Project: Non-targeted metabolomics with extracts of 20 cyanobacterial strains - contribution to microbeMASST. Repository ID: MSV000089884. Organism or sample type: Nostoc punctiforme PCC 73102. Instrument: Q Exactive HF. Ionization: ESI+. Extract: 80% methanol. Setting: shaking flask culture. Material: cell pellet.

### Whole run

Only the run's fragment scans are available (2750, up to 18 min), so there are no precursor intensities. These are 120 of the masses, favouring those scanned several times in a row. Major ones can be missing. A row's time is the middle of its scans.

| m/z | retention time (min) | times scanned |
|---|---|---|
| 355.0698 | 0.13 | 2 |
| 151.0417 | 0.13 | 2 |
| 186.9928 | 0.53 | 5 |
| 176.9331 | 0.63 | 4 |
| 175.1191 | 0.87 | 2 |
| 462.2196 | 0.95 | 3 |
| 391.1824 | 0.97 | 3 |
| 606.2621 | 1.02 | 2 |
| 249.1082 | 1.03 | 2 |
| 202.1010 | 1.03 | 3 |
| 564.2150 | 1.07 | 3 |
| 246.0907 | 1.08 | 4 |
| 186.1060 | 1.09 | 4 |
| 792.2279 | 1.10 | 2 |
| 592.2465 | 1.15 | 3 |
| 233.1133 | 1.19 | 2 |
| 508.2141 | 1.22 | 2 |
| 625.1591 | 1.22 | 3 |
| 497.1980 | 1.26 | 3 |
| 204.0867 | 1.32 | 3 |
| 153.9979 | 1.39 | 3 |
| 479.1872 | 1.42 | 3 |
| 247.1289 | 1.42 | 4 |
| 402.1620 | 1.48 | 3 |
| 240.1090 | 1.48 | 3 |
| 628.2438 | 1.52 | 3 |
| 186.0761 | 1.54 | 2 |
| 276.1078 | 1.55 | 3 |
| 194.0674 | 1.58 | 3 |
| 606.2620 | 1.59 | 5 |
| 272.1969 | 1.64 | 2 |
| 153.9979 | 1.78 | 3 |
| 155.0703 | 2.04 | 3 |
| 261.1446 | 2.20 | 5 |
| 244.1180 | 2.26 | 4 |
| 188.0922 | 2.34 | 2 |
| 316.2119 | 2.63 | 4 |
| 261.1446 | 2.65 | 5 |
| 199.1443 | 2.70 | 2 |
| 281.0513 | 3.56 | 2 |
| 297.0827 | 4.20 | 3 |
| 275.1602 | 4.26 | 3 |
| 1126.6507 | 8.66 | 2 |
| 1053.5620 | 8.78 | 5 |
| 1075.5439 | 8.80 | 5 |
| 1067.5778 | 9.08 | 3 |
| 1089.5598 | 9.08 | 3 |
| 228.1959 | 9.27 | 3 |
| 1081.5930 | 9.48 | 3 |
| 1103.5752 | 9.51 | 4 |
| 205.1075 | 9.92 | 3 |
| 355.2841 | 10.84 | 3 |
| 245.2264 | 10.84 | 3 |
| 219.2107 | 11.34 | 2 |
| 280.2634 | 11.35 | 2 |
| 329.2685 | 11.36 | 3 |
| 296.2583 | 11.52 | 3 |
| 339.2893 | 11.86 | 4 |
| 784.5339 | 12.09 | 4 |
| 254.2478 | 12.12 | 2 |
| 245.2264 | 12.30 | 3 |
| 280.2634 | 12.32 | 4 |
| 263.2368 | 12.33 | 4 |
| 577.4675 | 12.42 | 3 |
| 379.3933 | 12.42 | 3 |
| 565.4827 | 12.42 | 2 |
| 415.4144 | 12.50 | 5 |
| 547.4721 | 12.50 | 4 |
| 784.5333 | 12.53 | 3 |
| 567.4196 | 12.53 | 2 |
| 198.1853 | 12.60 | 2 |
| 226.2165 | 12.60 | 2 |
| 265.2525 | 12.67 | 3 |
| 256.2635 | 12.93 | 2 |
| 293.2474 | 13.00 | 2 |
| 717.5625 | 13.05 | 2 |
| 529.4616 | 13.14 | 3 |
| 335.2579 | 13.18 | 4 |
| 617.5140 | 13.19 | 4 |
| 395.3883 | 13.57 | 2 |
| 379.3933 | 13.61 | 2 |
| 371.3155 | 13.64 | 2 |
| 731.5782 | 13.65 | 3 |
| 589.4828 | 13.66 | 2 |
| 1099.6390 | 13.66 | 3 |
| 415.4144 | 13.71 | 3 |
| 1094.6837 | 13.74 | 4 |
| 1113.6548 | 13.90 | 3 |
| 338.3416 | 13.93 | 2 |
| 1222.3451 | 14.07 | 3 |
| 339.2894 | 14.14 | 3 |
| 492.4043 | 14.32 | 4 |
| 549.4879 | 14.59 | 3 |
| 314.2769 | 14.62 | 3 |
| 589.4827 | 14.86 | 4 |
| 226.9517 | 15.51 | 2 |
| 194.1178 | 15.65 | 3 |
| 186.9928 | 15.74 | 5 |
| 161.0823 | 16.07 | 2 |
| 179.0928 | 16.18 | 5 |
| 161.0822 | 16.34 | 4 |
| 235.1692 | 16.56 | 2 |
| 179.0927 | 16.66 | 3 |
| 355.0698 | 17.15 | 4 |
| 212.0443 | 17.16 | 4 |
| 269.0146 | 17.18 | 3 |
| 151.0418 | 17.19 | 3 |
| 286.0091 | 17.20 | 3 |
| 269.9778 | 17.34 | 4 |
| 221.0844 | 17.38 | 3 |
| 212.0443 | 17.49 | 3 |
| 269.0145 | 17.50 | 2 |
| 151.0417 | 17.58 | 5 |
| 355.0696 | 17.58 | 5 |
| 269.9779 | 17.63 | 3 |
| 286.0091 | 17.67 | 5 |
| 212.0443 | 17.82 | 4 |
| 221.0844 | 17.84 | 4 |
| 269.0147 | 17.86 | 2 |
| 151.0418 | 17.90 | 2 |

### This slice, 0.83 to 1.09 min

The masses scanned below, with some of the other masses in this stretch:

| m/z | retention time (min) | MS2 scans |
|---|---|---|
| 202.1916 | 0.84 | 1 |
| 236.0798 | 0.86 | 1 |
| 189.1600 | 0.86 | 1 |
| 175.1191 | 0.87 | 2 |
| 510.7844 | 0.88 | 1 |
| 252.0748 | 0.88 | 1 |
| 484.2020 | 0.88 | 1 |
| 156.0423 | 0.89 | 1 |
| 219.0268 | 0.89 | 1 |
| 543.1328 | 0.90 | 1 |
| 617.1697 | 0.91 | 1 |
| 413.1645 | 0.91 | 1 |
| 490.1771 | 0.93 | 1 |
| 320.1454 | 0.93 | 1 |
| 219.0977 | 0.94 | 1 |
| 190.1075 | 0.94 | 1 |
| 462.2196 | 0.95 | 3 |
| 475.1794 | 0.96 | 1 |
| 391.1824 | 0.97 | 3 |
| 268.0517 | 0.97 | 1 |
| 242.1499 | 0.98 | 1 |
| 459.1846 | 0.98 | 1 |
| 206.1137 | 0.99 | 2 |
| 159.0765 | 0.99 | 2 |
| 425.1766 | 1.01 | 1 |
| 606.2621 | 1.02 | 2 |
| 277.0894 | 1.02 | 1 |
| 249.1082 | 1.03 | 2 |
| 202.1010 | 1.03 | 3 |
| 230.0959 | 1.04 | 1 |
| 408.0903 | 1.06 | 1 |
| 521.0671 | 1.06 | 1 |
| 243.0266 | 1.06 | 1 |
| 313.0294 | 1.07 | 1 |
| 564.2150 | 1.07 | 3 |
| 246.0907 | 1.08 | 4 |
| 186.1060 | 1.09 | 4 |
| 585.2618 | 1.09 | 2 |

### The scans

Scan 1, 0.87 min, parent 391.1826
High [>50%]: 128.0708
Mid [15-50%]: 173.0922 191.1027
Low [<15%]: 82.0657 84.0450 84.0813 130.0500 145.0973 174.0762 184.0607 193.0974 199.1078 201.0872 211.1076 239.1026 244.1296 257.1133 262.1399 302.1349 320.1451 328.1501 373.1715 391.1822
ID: Fragments: 262.1399 C10H20N3O5+, 191.1027 C7H15N2O4+, 173.0922 C7H13N2O3+, 128.0708 C6H10NO2+. [M+H]+ of C15H26N4O8; a weak lead is alanyl-gamma-glutamyl-meso-diaminopimelic acid, CC(N)C(=O)NC(CCC(=O)NC(CCCC(N)C(=O)O)C(=O)O)C(=O)O or something close to it. Estimated probability 0.63. Class: Carboxylic acids and derivatives.

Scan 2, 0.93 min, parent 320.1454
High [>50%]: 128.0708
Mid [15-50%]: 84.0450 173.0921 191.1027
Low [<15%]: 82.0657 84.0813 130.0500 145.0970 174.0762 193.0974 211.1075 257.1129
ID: Losses from the precursor: C5H7NO3 to 191.1027. Peaks explained: 191.1027 C7H15N2O4+, 128.0708 C6H10NO2+, 84.0450 C4H6NO+. [M+H]+ of C12H21N3O7; best candidate, uncertain: gamma-glutamyl-meso-diaminopimelic acid, NC(CCCC(NC(=O)CCC(N)C(=O)O)C(=O)O)C(=O)O. Estimated probability 0.68. Class: Carboxylic acids and derivatives.
Ranked candidates for C12H21N3O7 [M+H]+: gamma-glutamyl-meso-diaminopimelic acid, NC(CCCC(NC(=O)CCC(N)C(=O)O)C(=O)O)C(=O)O (0.68) | NC(CCCC(N)C(=O)OC(=O)C(N)CCC(=O)O)C(=O)O (0.04) | none of these (0.28)

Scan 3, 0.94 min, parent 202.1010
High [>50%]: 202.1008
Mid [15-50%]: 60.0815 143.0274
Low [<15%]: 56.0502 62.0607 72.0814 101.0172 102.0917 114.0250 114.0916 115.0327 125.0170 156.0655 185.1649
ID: Losses from the precursor: C3H9N to 143.0274. Peaks explained: 143.0274 C5H7N2OS+, 125.0170 C5H5N2S+, 115.0327 C4H7N2S+, 102.0917 C5H12NO+, 72.0814 C4H10N+, 60.0815 C3H10N+. Tentative composition C8H16N3OS+. Estimated probability 0.76.

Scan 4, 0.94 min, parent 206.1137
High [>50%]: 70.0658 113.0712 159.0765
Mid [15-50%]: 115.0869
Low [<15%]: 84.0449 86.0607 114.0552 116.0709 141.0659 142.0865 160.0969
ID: Fragment formulas: 159.0765 C6H11N2O3+, 116.0709 C5H10NO2+, 115.0869 C5H11N2O+, 114.0552 C5H8NO2+, 113.0712 C5H9N2O+, 70.0658 C4H8N+. Likely formula C7H15N3O4 ([M+H]+, ion C7H16N3O4+). Estimated probability 0.95. Class: Carboxylic acids and derivatives.

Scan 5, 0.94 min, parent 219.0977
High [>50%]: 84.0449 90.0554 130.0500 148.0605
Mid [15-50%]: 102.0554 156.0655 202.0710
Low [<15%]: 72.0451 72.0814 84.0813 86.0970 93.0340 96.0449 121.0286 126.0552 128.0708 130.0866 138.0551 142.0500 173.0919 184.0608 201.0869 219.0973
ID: Assigned ions: 156.0655 C7H10NO3+, 148.0605 C5H10NO4+, 130.0500 C5H8NO3+, 102.0554 C4H8NO2+, 90.0554 C3H8NO2+, 84.0449 C4H6NO+. Likely formula C8H14N2O5 ([M+H]+, ion C8H15N2O5+). Estimated probability 0.96. Class: Carboxylic acids and derivatives.
Ranked candidates for C8H14N2O5 [M+H]+: Alanine glutamate, CC(N)C(=O)NC(CCC(=O)O)C(=O)O (0.47) | r-glutamyl alanine, CC(NC(=O)C(N)CCC(=O)O)C(=O)O (0.04) | none of these (0.49)

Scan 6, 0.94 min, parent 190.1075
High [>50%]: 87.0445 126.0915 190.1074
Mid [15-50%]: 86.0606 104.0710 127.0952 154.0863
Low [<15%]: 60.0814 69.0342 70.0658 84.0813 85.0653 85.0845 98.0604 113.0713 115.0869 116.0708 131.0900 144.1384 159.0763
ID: Fragment formulas: 154.0863 C8H12NO2+, 126.0915 C7H12NO+, 87.0445 C4H7O2+. The ion is C8H16NO4+. Estimated probability 1.00. Class: Carboxylic acids and derivatives.

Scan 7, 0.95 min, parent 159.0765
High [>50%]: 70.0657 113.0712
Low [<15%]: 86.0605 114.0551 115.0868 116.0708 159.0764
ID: Assigned ions: 114.0551 C5H8NO2+, 113.0712 C5H9N2O+, 70.0657 C4H8N+. The ion is C6H11N2O3+. Estimated probability 1.00. Class: Carboxylic acids and derivatives. May be an in-source fragment.

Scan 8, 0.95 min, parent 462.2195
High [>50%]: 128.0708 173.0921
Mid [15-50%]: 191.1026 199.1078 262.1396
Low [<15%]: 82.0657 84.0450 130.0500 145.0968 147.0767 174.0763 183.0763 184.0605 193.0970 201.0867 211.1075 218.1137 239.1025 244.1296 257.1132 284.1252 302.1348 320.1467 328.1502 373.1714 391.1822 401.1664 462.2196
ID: Peaks explained: 262.1396 C10H20N3O5+, 199.1078 C9H15N2O3+, 191.1026 C7H15N2O4+, 184.0605 C8H10NO4+, 173.0921 C7H13N2O3+, 128.0708 C6H10NO2+. [M+H]+ of C18H31N5O9; a weak lead is Ala-gamma-Glu-meso-Dap-Ala, CC(N)C(=O)NC(CCC(=O)NC(CCCC(N)C(=O)O)C(=O)NC(C)C(=O)O)C(=O)O or something close to it. Estimated probability 0.63. Class: Carboxylic acids and derivatives.

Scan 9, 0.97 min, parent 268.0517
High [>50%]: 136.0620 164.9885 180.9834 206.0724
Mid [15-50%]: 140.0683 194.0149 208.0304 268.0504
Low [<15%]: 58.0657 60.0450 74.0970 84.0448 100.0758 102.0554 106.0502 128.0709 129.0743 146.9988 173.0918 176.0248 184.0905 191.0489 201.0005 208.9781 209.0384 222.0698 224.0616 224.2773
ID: Losses from the precursor: CO2 to 224.0616, C2H4O2 to 208.0304. [M+K]+ of C9H15N3O2S; best candidate, uncertain: Ergothioneine, C[N+](C)(C)C(Cc1cnc([S-])[nH]1)C(=O)O. Estimated probability 0.70. Class: Carboxylic acids and derivatives. This ion alone may not settle the call.

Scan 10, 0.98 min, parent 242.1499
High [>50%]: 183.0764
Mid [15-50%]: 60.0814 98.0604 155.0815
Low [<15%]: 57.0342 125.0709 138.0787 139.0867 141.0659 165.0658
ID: Losses from the precursor: C3H9N to 183.0764. Fragments with one fitting formula: 141.0659 C6H9N2O2+, 98.0604 C5H8NO+.

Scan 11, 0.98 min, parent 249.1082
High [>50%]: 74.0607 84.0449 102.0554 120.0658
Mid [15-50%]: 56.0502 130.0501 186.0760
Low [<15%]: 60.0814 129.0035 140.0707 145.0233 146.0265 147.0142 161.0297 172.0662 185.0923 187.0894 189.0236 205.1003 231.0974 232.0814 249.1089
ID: Losses from the precursor: H2O to 231.0974, C5H7NO3 to 120.0658. Fragment formulas: 120.0658 C4H10NO3+, 102.0554 C4H8NO2+, 84.0449 C4H6NO+, 74.0607 C3H8NO+. Likely gamma-glutamylthreonine, CC(O)C(NC(=O)CCC(N)C(=O)O)C(=O)O (C9H16N2O6, [M+H]+). Estimated probability 0.77. Class: Carboxylic acids and derivatives.
Ranked candidates for C9H16N2O6 [M+H]+: gamma-glutamylthreonine, CC(O)C(NC(=O)CCC(N)C(=O)O)C(=O)O (0.77) | none of these (0.23)

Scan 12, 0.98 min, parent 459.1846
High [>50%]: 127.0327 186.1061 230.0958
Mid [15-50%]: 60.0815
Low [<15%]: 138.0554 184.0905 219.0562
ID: Comes out with scan 9, and the two masses fit one molecule, C9H15N3O2S, as [M+K]+ there and [2M+H]+ here. That would make the ion C18H31N6O4S2+.

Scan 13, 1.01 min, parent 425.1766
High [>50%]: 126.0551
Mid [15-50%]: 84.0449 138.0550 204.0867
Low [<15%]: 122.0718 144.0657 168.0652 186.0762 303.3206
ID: Peaks explained: 204.0867 C8H14NO5+, 138.0550 C7H8NO2+, 126.0551 C6H8NO2+, 84.0449 C4H6NO+. [M+H]+ of C16H28N2O11; a weak lead is NAGOS-2, CC(=O)NC1C(O)OC(CO)C(OC2OC(CO)C(O)C(O)C2NC(C)=O)C1O or something close to it. Estimated probability 0.53. Class: Organooxygen compounds.
Ranked candidates for C16H28N2O11 [M+H]+: NAGOS-2, CC(=O)NC1C(O)OC(CO)C(OC2OC(CO)C(O)C(O)C2NC(C)=O)C1O (0.35) | GlcpNAc-(1->3)-GalpNAc, CC(=O)NC1C(OC2C(O)C(CO)OC(O)C2NC(C)=O)OC(CO)C(O)C1O (0.20) | CC(=O)NC1C(O)OC(COC2OC(CO)C(O)C(O)C2NC(C)=O)C(O)C1O (0.05) | alpha-GalpNAc-(1->3)-GalfNAc, CC(=O)NC1C(OC2C(NC(C)=O)C(O)OC2C(O)CO)OC(CO)C(O)C1O (0.04) | none of these (0.36)

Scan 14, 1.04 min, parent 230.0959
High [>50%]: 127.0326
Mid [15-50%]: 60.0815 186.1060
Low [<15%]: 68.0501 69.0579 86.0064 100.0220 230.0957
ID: Elutes with scan 9, and the two masses fit one molecule, C9H15N3O2S, as [M+K]+ there and [M+H]+ here. Assigned ions: 186.1060 C8H16N3S+, 127.0326 C5H7N2S+, 100.0220 C4H6NS+, 86.0064 C3H4NS+, 68.0501 C4H6N+, 60.0815 C3H10N+. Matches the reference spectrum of Ergothioneine. Formula C9H15N3O2S, ion [M+H]+, structure C[N+](C)(C)C(Cc1c[nH]c(=S)[nH]1)C(=O)[O-]. Belongs to Organic acids and derivatives / Carboxylic acids and derivatives.

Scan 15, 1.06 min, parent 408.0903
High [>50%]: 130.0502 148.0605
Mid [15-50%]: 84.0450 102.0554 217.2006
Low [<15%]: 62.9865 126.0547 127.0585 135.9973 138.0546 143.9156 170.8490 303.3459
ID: Fragments with one fitting formula: 130.0502 C5H8NO3+, 102.0554 C4H8NO2+, 84.0450 C4H6NO+. Tentative formulas, best first: C16H19NNaO10+ 0.55; C22H18NO5S+ 0.25; C11H23NO13P+ 0.17. Top candidate: [M+Na]+ of C16H19NO10.

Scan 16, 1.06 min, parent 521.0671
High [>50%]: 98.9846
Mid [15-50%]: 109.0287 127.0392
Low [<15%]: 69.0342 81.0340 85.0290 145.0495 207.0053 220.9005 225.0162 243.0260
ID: Assigned ions: 225.0162 C6H10O7P+, 207.0053 C6H8O6P+, 127.0392 C6H7O3+, 109.0287 C6H5O2+, 98.9846 H4O4P+, 85.0290 C4H5O2+. The ion is C12H27O18P2+. Estimated probability 0.99. Class: Organooxygen compounds.

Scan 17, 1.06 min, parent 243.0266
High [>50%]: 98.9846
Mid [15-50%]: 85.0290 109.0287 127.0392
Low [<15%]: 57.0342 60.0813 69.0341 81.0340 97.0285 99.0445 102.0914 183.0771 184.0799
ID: Fragment formulas: 127.0392 C6H7O3+, 109.0287 C6H5O2+, 98.9846 H4O4P+, 85.0290 C4H5O2+. The ion is C6H12O8P+. Estimated probability 1.00. Class: Organooxygen compounds.

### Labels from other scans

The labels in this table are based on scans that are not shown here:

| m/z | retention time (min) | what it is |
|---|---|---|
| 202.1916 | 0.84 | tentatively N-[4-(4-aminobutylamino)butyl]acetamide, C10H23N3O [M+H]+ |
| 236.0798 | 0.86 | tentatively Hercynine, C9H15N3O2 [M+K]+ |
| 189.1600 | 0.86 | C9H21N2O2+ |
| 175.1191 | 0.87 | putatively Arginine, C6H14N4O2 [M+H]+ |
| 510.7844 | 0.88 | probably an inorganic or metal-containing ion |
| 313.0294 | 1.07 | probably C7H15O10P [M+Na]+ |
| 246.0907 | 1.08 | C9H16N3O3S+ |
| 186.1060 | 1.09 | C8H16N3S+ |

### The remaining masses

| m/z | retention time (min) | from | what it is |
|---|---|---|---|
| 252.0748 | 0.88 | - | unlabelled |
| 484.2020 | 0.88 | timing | probably [M+Na]+ of the molecule that gives 462.2196 (tentatively Ala-gamma-Glu-meso-Dap-Ala or an isomer) |
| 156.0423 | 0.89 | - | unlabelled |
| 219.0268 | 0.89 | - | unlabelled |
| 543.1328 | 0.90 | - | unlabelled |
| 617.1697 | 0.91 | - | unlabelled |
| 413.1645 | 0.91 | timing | probably [M+Na]+ of the molecule that gives 391.1824 (C15H26N4O8) |
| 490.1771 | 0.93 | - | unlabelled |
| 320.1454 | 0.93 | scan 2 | tentatively gamma-glutamyl-meso-diaminopimelic acid, C12H21N3O7 [M+H]+ |
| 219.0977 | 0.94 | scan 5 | probably C8H14N2O5 [M+H]+ |
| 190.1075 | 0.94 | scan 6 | C8H16NO4+ |
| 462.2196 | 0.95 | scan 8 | tentatively Ala-gamma-Glu-meso-Dap-Ala or an isomer, C18H31N5O9 [M+H]+ |
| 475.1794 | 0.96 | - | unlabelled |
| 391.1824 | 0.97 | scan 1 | tentatively alanyl-gamma-glutamyl-meso-diaminopimelic acid or an isomer, C15H26N4O8 [M+H]+ |
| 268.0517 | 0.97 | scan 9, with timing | probably [M+K]+ of the molecule that gives 230.0959 (putatively Ergothioneine) |
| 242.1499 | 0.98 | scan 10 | unlabelled |
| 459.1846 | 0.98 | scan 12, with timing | probably [2M+H]+ of the molecule that gives 230.0959 (putatively Ergothioneine) |
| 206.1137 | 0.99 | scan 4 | probably C7H15N3O4 [M+H]+ |
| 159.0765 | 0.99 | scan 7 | C6H11N2O3+ |
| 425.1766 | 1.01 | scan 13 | tentatively NAGOS-2 or an isomer, C16H28N2O11 [M+H]+ |
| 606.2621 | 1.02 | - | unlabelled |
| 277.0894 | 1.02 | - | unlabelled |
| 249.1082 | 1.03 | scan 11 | likely gamma-glutamylthreonine, C9H16N2O6 [M+H]+ |
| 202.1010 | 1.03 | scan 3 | tentatively C8H16N3OS+ |
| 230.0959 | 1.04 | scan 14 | putatively Ergothioneine, C9H15N3O2S [M+H]+ |
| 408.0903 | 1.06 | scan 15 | unlabelled |
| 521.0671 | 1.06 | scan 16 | C12H27O18P2+ |
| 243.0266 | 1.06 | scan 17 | C6H12O8P+ |
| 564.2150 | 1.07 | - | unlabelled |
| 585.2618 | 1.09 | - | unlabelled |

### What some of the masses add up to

- At 0.95 min, 2 masses probably come from one molecule, tentatively Ala-gamma-Glu-meso-Dap-Ala or an isomer (C18H31N5O9): 462.2196 [M+H]+ and 484.2020 [M+Na]+.
- At 0.97 min, 2 masses probably come from one molecule, tentatively alanyl-gamma-glutamyl-meso-diaminopimelic acid or an isomer (C15H26N4O8): 391.1824 [M+H]+ and 413.1645 [M+Na]+.
- At 1.04 min, 3 masses probably come from one molecule, putatively Ergothioneine (C9H15N3O2S): 230.0959 [M+H]+, 268.0517 [M+K]+ and 459.1846 [2M+H]+.